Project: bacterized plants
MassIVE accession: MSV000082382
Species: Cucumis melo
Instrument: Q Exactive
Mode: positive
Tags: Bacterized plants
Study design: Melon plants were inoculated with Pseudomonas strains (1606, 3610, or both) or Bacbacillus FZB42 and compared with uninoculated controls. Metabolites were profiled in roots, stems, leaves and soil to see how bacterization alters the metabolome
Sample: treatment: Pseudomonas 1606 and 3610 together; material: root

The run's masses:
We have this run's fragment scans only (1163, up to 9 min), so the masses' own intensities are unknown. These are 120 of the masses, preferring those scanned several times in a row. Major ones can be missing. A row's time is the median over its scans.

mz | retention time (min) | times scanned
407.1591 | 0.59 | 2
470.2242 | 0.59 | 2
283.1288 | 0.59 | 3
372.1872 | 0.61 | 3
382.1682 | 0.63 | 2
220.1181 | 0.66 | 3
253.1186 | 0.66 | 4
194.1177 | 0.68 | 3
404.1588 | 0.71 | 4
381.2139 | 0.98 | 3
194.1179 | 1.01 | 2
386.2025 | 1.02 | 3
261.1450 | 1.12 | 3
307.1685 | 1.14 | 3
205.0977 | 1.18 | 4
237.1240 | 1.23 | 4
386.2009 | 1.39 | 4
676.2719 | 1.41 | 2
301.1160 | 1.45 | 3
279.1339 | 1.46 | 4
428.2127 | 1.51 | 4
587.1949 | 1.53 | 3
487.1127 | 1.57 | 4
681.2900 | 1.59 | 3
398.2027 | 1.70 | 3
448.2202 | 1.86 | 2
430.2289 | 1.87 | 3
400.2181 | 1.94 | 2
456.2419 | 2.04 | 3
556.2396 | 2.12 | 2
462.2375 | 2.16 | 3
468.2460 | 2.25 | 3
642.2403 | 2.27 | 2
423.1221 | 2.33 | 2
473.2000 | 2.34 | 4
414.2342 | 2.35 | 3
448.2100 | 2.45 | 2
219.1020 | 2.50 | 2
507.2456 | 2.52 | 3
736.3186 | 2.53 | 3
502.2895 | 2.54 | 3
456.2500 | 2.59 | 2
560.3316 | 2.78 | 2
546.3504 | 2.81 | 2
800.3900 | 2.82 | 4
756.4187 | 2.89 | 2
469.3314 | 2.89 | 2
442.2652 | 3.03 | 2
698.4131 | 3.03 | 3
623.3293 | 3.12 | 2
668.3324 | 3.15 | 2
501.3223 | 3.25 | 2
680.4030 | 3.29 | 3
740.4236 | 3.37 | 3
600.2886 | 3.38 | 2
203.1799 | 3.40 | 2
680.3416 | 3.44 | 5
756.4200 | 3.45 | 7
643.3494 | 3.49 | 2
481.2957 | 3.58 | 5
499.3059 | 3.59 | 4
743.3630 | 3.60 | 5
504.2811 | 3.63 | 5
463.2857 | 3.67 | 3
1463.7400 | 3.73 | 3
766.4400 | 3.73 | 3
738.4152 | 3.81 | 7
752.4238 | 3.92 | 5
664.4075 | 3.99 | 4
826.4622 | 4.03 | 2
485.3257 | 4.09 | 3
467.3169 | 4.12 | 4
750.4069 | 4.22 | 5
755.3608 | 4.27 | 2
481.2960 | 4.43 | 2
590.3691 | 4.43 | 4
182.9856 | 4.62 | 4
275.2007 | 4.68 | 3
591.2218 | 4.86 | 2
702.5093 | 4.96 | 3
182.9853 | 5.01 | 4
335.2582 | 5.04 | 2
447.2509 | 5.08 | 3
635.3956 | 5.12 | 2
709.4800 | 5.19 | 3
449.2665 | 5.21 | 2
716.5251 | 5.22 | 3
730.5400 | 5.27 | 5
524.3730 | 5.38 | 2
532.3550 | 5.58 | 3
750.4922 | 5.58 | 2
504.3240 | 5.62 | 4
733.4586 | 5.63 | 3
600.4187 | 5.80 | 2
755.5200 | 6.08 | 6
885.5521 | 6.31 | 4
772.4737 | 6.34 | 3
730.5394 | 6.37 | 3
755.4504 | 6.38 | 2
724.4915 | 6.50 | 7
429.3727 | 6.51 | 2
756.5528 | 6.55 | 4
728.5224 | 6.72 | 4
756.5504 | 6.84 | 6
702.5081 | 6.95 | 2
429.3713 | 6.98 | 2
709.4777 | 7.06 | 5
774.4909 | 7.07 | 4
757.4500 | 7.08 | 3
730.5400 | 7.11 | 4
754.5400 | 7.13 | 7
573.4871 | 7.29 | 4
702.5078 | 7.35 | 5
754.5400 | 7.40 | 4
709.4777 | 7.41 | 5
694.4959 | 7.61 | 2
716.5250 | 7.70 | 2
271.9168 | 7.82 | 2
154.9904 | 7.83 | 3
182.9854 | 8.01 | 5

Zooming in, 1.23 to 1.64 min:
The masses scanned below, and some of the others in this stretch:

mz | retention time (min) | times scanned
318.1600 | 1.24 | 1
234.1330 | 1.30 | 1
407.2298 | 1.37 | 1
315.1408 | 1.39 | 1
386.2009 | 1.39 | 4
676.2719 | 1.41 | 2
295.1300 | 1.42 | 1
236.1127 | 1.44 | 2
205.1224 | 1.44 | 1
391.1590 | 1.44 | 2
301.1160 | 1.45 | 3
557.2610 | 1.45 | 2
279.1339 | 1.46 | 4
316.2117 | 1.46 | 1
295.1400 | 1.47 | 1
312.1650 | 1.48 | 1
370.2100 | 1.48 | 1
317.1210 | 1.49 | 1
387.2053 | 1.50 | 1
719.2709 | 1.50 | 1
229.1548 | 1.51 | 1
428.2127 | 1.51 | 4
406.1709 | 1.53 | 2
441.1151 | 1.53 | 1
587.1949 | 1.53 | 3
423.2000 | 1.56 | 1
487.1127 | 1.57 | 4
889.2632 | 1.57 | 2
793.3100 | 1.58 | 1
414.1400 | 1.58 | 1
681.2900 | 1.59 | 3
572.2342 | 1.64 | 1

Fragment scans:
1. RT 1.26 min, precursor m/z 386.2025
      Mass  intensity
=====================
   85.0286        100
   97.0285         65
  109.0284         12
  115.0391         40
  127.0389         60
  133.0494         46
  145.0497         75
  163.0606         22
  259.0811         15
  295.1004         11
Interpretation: Ion C15H32NO10+, likely [M+NH4]+ of C15H28O10; structure open. Estimated probability 1.00.
Fragment ions: 163.0606: C6H11O5+ | 145.0497: C6H9O4+ | 133.0494: C5H9O4+ | 127.0389: C6H7O3+ | 115.0391: C5H7O3+ | 109.0284: C6H5O2+ | 97.0285: C5H5O2+ | 85.0286: C4H5O2+
Structure candidates for C15H28O10 [M+NH4]+, most likely first: CCCCOC1OC(COC2OCC(O)C(O)C2O)C(O)C(O)C1O (in silico) 0.07 | CCC(C)OC1OC(COC2OCC(O)C(O)C2O)C(O)C(O)C1O (in silico) 0.05 | CC(C)COC1OC(COC2OCC(O)C(O)C2O)C(O)C(O)C1O (in silico) 0.04 | something else 0.84

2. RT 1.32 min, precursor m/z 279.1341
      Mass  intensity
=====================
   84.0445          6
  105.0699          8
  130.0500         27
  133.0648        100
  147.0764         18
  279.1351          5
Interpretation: Ion C14H19N2O4+, likely [M+H]+ of C14H18N2O4; structure open. Estimated probability 0.97. Class: Carboxylic acids and derivatives.
Fragment ions: 279.1351: C14H19N2O4+ (precursor) | 147.0764: C5H11N2O3+ | 133.0648: C9H9O+ | 130.0500: C5H8NO3+ | 105.0699: C8H9+ | 84.0445: C4H6NO+
Structure candidates for C14H18N2O4 [M+H]+, most likely first: NC(=O)CCC(NCC=Cc1ccc(O)cc1)C(=O)O (in silico) 0.08 | NC(CCC(=O)NC1CCOc2ccccc21)C(=O)O (in silico) 0.05 | something else 0.87

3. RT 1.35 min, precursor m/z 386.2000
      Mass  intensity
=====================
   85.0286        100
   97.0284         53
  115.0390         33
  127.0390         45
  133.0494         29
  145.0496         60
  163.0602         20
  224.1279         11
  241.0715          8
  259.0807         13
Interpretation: Ion C15H32NO10+, likely [M+NH4]+ of C15H28O10; structure open. Estimated probability 1.00.
Fragment ions: 224.1279: C12H18NO3+ | 163.0602: C6H11O5+ | 145.0496: C6H9O4+ | 133.0494: C5H9O4+ | 127.0390: C6H7O3+ | 115.0390: C5H7O3+ | 97.0284: C5H5O2+ | 85.0286: C4H5O2+
Structure candidates for C15H28O10 [M+NH4]+, most likely first: CCCCOC1OC(COC2OCC(O)C(O)C2O)C(O)C(O)C1O (in silico) 0.07 | CCC(C)OC1OC(COC2OCC(O)C(O)C2O)C(O)C(O)C1O (in silico) 0.05 | CC(C)COC1OC(COC2OCC(O)C(O)C2O)C(O)C(O)C1O (in silico) 0.04 | something else 0.84

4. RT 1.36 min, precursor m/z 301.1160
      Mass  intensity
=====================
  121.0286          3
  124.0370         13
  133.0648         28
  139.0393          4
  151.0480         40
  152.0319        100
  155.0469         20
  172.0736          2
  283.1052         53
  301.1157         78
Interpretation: Elutes with scan 2, and together they fit one molecule, C14H18N2O4, as [M+H]+ there and [M+Na]+ here. That would make the ion C14H18N2NaO4+.
Fragment ions: 301.1157: C14H18N2NaO4+ (precursor) | 283.1052: C14H16N2NaO3+ (H2O lost) | 155.0469: C9H8NaO+ | 152.0319: C5H7NNaO3+ | 151.0480: C5H8N2NaO2+ | 139.0393: C7H7O3+ | 133.0648: C9H9O+ | 124.0370: C4H7NNaO2+
Structure candidates for C14H18N2O4 [M+Na]+, most likely first: NC(=O)CCC(NCC=Cc1ccc(O)cc1)C(=O)O (in silico) 0.09 | NC(CCC(=O)NC1c2ccccc2CC1O)C(=O)O (in silico) 0.04 | something else 0.87

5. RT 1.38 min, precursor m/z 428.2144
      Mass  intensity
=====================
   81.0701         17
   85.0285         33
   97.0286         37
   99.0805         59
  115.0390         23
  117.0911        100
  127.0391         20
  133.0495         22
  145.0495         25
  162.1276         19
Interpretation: Ion C17H34NO11+, likely [M+NH4]+ of C17H30O11; structure open. Estimated probability 0.99.
Fragment ions: 162.1276: C11H16N+ | 145.0495: C6H9O4+ | 133.0495: C5H9O4+ | 127.0391: C6H7O3+ | 117.0911: C6H13O2+ | 115.0390: C5H7O3+ | 99.0805: C6H11O+ | 97.0286: C5H5O2+ | 85.0285: C4H5O2+ | 81.0701: C6H9+

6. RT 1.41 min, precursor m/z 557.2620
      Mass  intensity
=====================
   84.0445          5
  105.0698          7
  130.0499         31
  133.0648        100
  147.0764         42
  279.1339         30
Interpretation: Elutes with scan 2, and together they fit one molecule, C14H18N2O4, as [M+H]+ there and [2M+H]+ here. So this ion is probably C28H37N4O8+.
Fragment ions: 279.1339: C14H19N2O4+ | 147.0764: C5H11N2O3+ | 133.0648: C9H9O+ | 130.0499: C5H8NO3+ | 105.0698: C8H9+ | 84.0445: C4H6NO+
Structure candidates for C14H18N2O4 [2M+H]+, most likely first: NC(CCC(=O)NC1CCOc2ccccc21)C(=O)O (in silico) 0.12 | NC(=O)CCC(NCC=Cc1ccc(O)cc1)C(=O)O (in silico) 0.06 | something else 0.82

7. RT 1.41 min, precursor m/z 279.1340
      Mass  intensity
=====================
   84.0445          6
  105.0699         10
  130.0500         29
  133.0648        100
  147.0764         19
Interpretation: The ion is C14H19N2O4+. Estimated probability 0.99. Class: Carboxylic acids and derivatives.
Fragment ions: 147.0764: C5H11N2O3+ | 133.0648: C9H9O+ | 130.0500: C5H8NO3+ | 105.0699: C8H9+ | 84.0445: C4H6NO+

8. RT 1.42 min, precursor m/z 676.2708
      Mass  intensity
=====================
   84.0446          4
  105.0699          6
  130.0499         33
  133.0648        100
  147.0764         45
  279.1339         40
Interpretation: Low-mass fragments fit 147.0764 C5H11N2O3+, 130.0499 C5H8NO3+, 105.0699 C8H9+.

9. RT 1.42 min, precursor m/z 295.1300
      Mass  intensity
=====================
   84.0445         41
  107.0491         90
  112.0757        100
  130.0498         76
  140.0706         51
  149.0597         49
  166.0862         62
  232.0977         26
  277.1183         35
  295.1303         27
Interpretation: Ion C14H19N2O5+, likely [M+H]+ of C14H18N2O5; structure open. Estimated probability 0.94.
Fragment ions: 295.1303: C14H19N2O5+ (precursor) | 277.1183: C14H17N2O4+ (H2O lost) | 232.0977: C13H14NO3+ (CH5NO2 lost) | 166.0862: C9H12NO2+ | 149.0597: C9H9O2+ | 140.0706: C7H10NO2+ | 130.0498: C5H8NO3+ | 112.0757: C6H10NO+ | 107.0491: C7H7O+ | 84.0445: C4H6NO+
Structure candidates for C14H18N2O5 [M+H]+, most likely first: NC(=O)CCC(NC(=O)CCc1ccc(O)cc1)C(=O)O (in silico) 0.14 | Glutamylphenylalanine, NC(CCC(=O)NC(Cc1ccccc1)C(=O)O)C(=O)O 0.08 | something else 0.78

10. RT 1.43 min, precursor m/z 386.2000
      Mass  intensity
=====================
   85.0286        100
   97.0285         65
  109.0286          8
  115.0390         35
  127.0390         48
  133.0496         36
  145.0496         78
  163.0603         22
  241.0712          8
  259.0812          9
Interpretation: Ion C15H32NO10+, likely [M+NH4]+ of C15H28O10; structure open. Estimated probability 1.00.
Fragment ions: 163.0603: C6H11O5+ | 145.0496: C6H9O4+ | 133.0496: C5H9O4+ | 127.0390: C6H7O3+ | 115.0390: C5H7O3+ | 109.0286: C6H5O2+ | 97.0285: C5H5O2+ | 85.0286: C4H5O2+
Structure candidates for C15H28O10 [M+NH4]+, most likely first: CCCCOC1OC(COC2OCC(O)C(O)C2O)C(O)C(O)C1O (in silico) 0.07 | CCC(C)OC1OC(COC2OCC(O)C(O)C2O)C(O)C(O)C1O (in silico) 0.05 | CC(C)COC1OC(COC2OCC(O)C(O)C2O)C(O)C(O)C1O (in silico) 0.04 | something else 0.84

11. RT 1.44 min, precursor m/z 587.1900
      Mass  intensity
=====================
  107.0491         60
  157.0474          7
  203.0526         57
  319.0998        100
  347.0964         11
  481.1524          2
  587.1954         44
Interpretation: Formula candidates: C31H32NaO10+ 0.42.

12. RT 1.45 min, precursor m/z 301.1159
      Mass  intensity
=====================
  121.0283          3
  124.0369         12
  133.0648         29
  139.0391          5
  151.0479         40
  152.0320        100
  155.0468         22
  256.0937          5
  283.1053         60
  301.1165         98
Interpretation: Comes out with scan 2, and the two masses fit one molecule, C14H18N2O4, as [M+H]+ there and [M+Na]+ here. So this ion is probably C14H18N2NaO4+.
Fragment ions: 301.1165: C14H18N2NaO4+ (precursor) | 283.1053: C14H16N2NaO3+ (H2O lost) | 155.0468: C9H8NaO+ | 152.0320: C5H7NNaO3+ | 151.0479: C5H8N2NaO2+ | 133.0648: C9H9O+ | 124.0369: C4H7NNaO2+

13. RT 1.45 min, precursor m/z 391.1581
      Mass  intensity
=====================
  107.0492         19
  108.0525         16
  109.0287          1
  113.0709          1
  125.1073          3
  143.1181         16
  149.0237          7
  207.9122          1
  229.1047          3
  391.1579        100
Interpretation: The ion is C15H28NaO10+. Another ion of the same compound would help confirm this.

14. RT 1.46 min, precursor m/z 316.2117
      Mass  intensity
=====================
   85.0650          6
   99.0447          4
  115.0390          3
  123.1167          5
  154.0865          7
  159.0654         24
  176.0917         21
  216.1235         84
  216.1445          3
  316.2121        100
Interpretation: Tentatively COC(=O)CCC(=O)OCCN1C(C)(C)CC(O)CC1(C)C (C16H29NO5, [M+H]+). Estimated probability 0.65.
Fragment ions: 316.2121: C16H30NO5+ (precursor) | 216.1235: C10H18NO4+ | 176.0917: C7H14NO4+ | 159.0654: C7H11O4+ | 154.0865: C8H12NO2+ | 123.1167: C9H15+ | 99.0447: C5H7O2+ | 85.0650: C5H9O+
Structure candidates for C16H29NO5 [M+H]+, most likely first: COC(=O)CCC(=O)OCCN1C(C)(C)CC(O)CC1(C)C 0.65 | C=C(CC(=O)OC)OOCCN1C(C)(C)CC(O)CC1(C)C 0.06 | COC(=O)CCC(=O)OCCN1C(C)(C)CCC(O)C1(C)C 0.03 | something else 0.26

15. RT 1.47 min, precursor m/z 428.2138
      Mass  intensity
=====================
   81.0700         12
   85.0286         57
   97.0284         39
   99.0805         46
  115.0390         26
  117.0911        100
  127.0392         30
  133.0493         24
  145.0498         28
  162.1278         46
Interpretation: The ion is C17H34NO11+. Estimated probability 0.99.
Fragment ions: 162.1278: C11H16N+ | 145.0498: C6H9O4+ | 133.0493: C5H9O4+ | 127.0392: C6H7O3+ | 117.0911: C6H13O2+ | 115.0390: C5H7O3+ | 99.0805: C6H11O+ | 97.0284: C5H5O2+ | 85.0286: C4H5O2+ | 81.0700: C6H9+

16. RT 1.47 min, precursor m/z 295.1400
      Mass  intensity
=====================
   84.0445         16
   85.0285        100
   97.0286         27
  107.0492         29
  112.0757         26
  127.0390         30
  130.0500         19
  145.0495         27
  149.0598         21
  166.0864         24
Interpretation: Ion C12H23O8+, likely [M+H]+ of C12H22O8; structure open. Estimated probability 0.91.
Fragment ions: 149.0598: C9H9O2+ | 145.0495: C6H9O4+ | 127.0390: C6H7O3+ | 107.0492: C7H7O+ | 97.0286: C5H5O2+ | 85.0285: C4H5O2+

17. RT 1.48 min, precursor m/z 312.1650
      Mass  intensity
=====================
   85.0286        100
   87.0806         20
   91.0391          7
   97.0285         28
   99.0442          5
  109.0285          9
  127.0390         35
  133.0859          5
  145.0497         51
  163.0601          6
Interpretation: Ion C12H26NO8+, likely [M+NH4]+ of C12H22O8; structure open. Estimated probability 1.00.
Fragment ions: 163.0601: C6H11O5+ | 145.0497: C6H9O4+ | 133.0859: C6H13O3+ | 127.0390: C6H7O3+ | 109.0285: C6H5O2+ | 99.0442: C5H7O2+ | 97.0285: C5H5O2+ | 91.0391: C3H7O3+ | 87.0806: C5H11O+ | 85.0286: C4H5O2+

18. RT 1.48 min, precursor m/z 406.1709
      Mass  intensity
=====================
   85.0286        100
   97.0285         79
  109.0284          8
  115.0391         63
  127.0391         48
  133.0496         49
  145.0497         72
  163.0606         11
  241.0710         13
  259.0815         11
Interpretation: Ion C17H28NO10+, likely [M+NH4]+ of C17H24O10; structure open. Estimated probability 0.99.
Fragment ions: 259.0815: C11H15O7+ | 241.0710: C11H13O6+ | 163.0606: C6H11O5+ | 145.0497: C6H9O4+ | 133.0496: C5H9O4+ | 127.0391: C6H7O3+ | 115.0391: C5H7O3+ | 109.0284: C6H5O2+ | 97.0285: C5H5O2+ | 85.0286: C4H5O2+
Structure candidates for C17H24O10 [M+NH4]+, most likely first: OC1COC(OCC2OC(Oc3ccccc3)C(O)C(O)C2O)C(O)C1O 0.43 | OCC1OC(OCC2OC(Oc3ccccc3)C(O)C(O)C2O)C(O)C1O 0.22 | OCC1(O)COC(OCC2OC(Oc3ccccc3)C(O)C(O)C2O)C1O 0.04 | something else 0.31

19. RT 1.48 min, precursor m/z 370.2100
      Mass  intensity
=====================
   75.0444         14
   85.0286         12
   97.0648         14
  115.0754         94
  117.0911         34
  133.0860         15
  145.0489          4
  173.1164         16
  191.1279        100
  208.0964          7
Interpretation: Ion C15H32NO9+, likely [M+NH4]+ of C15H28O9; structure open. Estimated probability 0.94.
Fragment ions: 191.1279: C9H19O4+ | 173.1164: C9H17O3+ | 133.0860: C6H13O3+ | 117.0911: C6H13O2+ | 115.0754: C6H11O2+ | 97.0648: C6H9O+ | 85.0286: C4H5O2+ | 75.0444: C3H7O2+

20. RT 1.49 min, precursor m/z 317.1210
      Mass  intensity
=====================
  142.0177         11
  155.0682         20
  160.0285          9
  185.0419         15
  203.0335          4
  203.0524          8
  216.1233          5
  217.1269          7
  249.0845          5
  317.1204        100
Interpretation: Elutes with scan 16, and the two masses fit one molecule, C12H22O8, as [M+H]+ there and [M+Na]+ here. That would make the ion C12H22NaO8+.
Fragment ions: 317.1204: C12H22NaO8+ (precursor) | 203.0524: C6H12NaO6+ | 185.0419: C6H10NaO5+ | 155.0682: C6H12NaO3+

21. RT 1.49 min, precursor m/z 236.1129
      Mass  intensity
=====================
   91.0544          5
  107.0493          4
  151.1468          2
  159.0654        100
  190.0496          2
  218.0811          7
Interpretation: Likely triacetin, CC(=O)OCC(COC(C)=O)OC(C)=O or a close isomer (C9H14O6, [M+NH4]+). Estimated probability 0.82.
Fragment ions: 159.0654: C7H11O4+ (C2H7NO2 lost) | 91.0544: C7H7+
Structure candidates for C9H14O6 [M+NH4]+, most likely first: triacetin, CC(=O)OCC(COC(C)=O)OC(C)=O 0.45 | something else 0.55

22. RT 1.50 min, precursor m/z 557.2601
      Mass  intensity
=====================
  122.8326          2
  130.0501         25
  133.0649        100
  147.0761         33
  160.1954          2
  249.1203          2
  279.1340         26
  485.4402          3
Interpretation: Elutes with scan 2, and the two masses fit one molecule, C14H18N2O4, as [M+H]+ there and [2M+H]+ here. That would make the ion C28H37N4O8+.
Fragment ions: 279.1340: C14H19N2O4+ | 147.0761: C5H11N2O3+ | 133.0649: C9H9O+ | 130.0501: C5H8NO3+
Structure candidates for C14H18N2O4 [2M+H]+, most likely first: NC(CCC(=O)NC1CCOc2ccccc21)C(=O)O (in silico) 0.12 | NC(=O)CCC(NCC=Cc1ccc(O)cc1)C(=O)O (in silico) 0.06 | something else 0.82

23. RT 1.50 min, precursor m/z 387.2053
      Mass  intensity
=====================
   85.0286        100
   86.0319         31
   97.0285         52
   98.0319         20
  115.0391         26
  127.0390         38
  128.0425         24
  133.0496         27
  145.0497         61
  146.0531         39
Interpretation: Ion formula probably C15H32NO10+. The selected precursor is its M+1 isotope peak. Estimated probability 0.55.

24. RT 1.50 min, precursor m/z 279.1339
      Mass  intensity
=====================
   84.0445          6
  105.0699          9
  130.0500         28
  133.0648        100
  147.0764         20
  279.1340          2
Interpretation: Ion C14H19N2O4+, likely [M+H]+ of C14H18N2O4; structure open. Estimated probability 0.97. Class: Carboxylic acids and derivatives.
Fragment ions: 279.1340: C14H19N2O4+ (precursor) | 147.0764: C5H11N2O3+ | 133.0648: C9H9O+ | 130.0500: C5H8NO3+ | 105.0699: C8H9+ | 84.0445: C4H6NO+
Structure candidates for C14H18N2O4 [M+H]+, most likely first: NC(=O)CCC(NCC=Cc1ccc(O)cc1)C(=O)O (in silico) 0.08 | NC(CCC(=O)NC1CCOc2ccccc21)C(=O)O (in silico) 0.05 | something else 0.87

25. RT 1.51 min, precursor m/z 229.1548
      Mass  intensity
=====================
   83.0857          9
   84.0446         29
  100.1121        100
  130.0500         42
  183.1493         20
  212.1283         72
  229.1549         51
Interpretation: Ion C11H21N2O3+, likely [M+H]+ of C11H20N2O3; structure open. Estimated probability 0.99. Class: Carboxylic acids and derivatives.
Fragment ions: 229.1549: C11H21N2O3+ (precursor) | 212.1283: C11H18NO3+ (NH3 lost) | 183.1493: C10H19N2O+ (CH2O2 lost) | 130.0500: C5H8NO3+ (C6H13N lost) | 100.1121: C6H14N+ | 84.0446: C4H6NO+ | 83.0857: C6H11+
Structure candidates for C11H20N2O3 [M+H]+, most likely first: 2-amino-5-(cyclohexylamino)-5-oxopentanoic acid, NC(CCC(=O)NC1CCCCC1)C(=O)O 0.49 | something else 0.51

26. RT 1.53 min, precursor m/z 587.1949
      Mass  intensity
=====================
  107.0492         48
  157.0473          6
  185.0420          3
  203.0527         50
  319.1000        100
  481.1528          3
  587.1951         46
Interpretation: Ion C24H36NaO15+, likely [M+Na]+ of C24H36O15; structure open. Estimated probability 0.97. Class: Fatty Acyls.
Fragment ions: 587.1951: C24H36NaO15+ (precursor) | 319.1000: C11H20NaO9+ | 203.0527: C6H12NaO6+ | 157.0473: C5H10NaO4+ | 107.0492: C7H7O+
Structure candidates for C24H36O15 [M+Na]+, most likely first: CC(C)(OC1OC(CO)C(O)C(O)C1O)C(O)C(=O)OCc1ccc(OC2OC(CO)C(O)C(O)C2O)cc1 0.45 | CC(C)(O)C(OC1OC(CO)C(O)C(O)C1O)C(=O)OCc1ccc(OC2OC(CO)C(O)C(O)C2O)cc1 (in silico) 0.03 | something else 0.52

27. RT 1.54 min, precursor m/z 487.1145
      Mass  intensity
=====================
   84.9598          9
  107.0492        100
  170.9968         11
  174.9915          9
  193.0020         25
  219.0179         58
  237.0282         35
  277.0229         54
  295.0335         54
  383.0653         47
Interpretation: Low-mass fragments fit 107.0492 C7H7O+. Formula candidates: C18H23N4O10S+ 0.19.

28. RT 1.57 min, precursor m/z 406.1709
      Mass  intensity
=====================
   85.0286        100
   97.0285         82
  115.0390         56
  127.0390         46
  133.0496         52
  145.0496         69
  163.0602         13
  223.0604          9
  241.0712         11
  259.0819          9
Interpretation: Ion C17H28NO10+, likely [M+NH4]+ of C17H24O10; structure open. Estimated probability 0.99.
Fragment ions: 259.0819: C11H15O7+ | 241.0712: C11H13O6+ | 223.0604: C11H11O5+ | 163.0602: C6H11O5+ | 145.0496: C6H9O4+ | 133.0496: C5H9O4+ | 127.0390: C6H7O3+ | 115.0390: C5H7O3+ | 97.0285: C5H5O2+ | 85.0286: C4H5O2+
Structure candidates for C17H24O10 [M+NH4]+, most likely first: OC1COC(OCC2OC(Oc3ccccc3)C(O)C(O)C2O)C(O)C1O 0.43 | OCC1OC(OCC2OC(Oc3ccccc3)C(O)C(O)C2O)C(O)C1O 0.22 | OCC1(O)COC(OCC2OC(Oc3ccccc3)C(O)C(O)C2O)C1O 0.04 | something else 0.31

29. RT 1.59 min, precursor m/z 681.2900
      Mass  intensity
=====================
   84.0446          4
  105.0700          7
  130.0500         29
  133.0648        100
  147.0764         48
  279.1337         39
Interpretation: Low-mass fragments fit 147.0764 C5H11N2O3+, 130.0500 C5H8NO3+, 105.0700 C8H9+. Formula candidates: C32H45N2O14+ 0.09.

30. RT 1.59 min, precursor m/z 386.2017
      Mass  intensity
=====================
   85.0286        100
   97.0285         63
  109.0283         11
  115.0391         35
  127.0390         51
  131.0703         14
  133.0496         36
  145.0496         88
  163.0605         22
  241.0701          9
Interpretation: Ion C15H32NO10+, likely [M+NH4]+ of C15H28O10; structure open. Estimated probability 1.00.
Fragment ions: 163.0605: C6H11O5+ | 145.0496: C6H9O4+ | 133.0496: C5H9O4+ | 131.0703: C6H11O3+ | 127.0390: C6H7O3+ | 115.0391: C5H7O3+ | 109.0283: C6H5O2+ | 97.0285: C5H5O2+ | 85.0286: C4H5O2+
Structure candidates for C15H28O10 [M+NH4]+, most likely first: CCCCOC1OC(COC2OCC(O)C(O)C2O)C(O)C(O)C1O (in silico) 0.07 | CCC(C)OC1OC(COC2OCC(O)C(O)C2O)C(O)C(O)C1O (in silico) 0.05 | CC(C)COC1OC(COC2OCC(O)C(O)C2O)C(O)C(O)C1O (in silico) 0.04 | something else 0.84

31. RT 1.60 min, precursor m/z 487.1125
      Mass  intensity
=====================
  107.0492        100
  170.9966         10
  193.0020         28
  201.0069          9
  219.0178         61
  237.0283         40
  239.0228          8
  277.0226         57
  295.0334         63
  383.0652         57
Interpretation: Formula candidates: C18H23N4O10S+ 0.12; C20H24ClN2O10+ 0.11.

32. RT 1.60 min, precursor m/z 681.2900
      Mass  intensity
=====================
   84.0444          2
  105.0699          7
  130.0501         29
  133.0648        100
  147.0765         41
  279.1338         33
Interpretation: Low-mass fragments fit 147.0765 C5H11N2O3+, 130.0501 C5H8NO3+, 105.0699 C8H9+. Formula candidates: C32H45N2O14+ 0.09.

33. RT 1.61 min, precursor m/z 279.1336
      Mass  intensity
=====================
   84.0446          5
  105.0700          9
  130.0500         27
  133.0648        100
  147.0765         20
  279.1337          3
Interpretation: Ion C14H19N2O4+, likely [M+H]+ of C14H18N2O4; structure open. Estimated probability 0.97. Class: Carboxylic acids and derivatives.
Fragment ions: 279.1337: C14H19N2O4+ (precursor) | 147.0765: C5H11N2O3+ | 133.0648: C9H9O+ | 130.0500: C5H8NO3+ | 105.0700: C8H9+ | 84.0446: C4H6NO+
Structure candidates for C14H18N2O4 [M+H]+, most likely first: NC(=O)CCC(NCC=Cc1ccc(O)cc1)C(=O)O (in silico) 0.08 | NC(CCC(=O)NC1CCOc2ccccc21)C(=O)O (in silico) 0.05 | something else 0.87

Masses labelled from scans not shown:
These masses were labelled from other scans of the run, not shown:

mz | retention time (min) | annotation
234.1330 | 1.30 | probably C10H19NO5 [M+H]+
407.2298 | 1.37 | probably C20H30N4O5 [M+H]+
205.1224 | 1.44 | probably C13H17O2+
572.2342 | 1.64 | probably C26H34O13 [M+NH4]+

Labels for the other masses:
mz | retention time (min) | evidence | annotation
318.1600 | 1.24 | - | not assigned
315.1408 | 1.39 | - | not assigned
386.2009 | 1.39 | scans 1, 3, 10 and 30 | probably C15H28O10 [M+NH4]+
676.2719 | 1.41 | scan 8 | not assigned
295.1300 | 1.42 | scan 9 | probably C14H18N2O5 [M+H]+
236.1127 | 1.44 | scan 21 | likely triacetin or an isomer, C9H14O6 [M+NH4]+
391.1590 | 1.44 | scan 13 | probably C15H28NaO10+
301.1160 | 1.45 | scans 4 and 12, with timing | probably [M+Na]+ of the molecule that gives 279.1339 (C14H18N2O4)
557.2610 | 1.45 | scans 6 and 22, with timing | probably [2M+H]+ of the molecule that gives 279.1339 (C14H18N2O4)
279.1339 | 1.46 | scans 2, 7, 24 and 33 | probably C14H18N2O4 [M+H]+
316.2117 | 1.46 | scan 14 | tentatively COC(=O)CCC(=O)OCCN1C(C)(C)CC(O)CC1(C)C, C16H29NO5 [M+H]+, usually a lab contaminant
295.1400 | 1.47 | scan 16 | probably C12H22O8 [M+H]+
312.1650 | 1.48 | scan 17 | probably C12H22O8 [M+NH4]+
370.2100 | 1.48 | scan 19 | probably C15H28O9 [M+NH4]+
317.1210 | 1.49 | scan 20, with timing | probably [M+Na]+ of the molecule that gives 295.1400 (C12H22O8)
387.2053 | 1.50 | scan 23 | perhaps an isotope peak of C15H32NO10+
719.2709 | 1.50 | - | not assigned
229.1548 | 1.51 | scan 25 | probably C11H20N2O3 [M+H]+
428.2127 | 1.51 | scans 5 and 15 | probably C17H30O11 [M+NH4]+
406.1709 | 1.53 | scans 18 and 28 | probably C17H24O10 [M+NH4]+
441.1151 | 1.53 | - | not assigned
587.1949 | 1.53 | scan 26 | probably C24H36O15 [M+Na]+
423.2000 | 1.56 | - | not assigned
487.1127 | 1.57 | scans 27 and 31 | not assigned
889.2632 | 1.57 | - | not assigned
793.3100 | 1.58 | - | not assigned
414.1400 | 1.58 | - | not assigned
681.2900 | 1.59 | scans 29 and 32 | not assigned

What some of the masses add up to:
- At 1.46 min, 3 masses probably come from one molecule, C14H18N2O4: 279.1339 [M+H]+, 301.1160 [M+Na]+ and 557.2610 [2M+H]+.
- At 1.47 min, 2 masses probably come from one molecule, C12H22O8: 295.1400 [M+H]+ and 317.1210 [M+Na]+.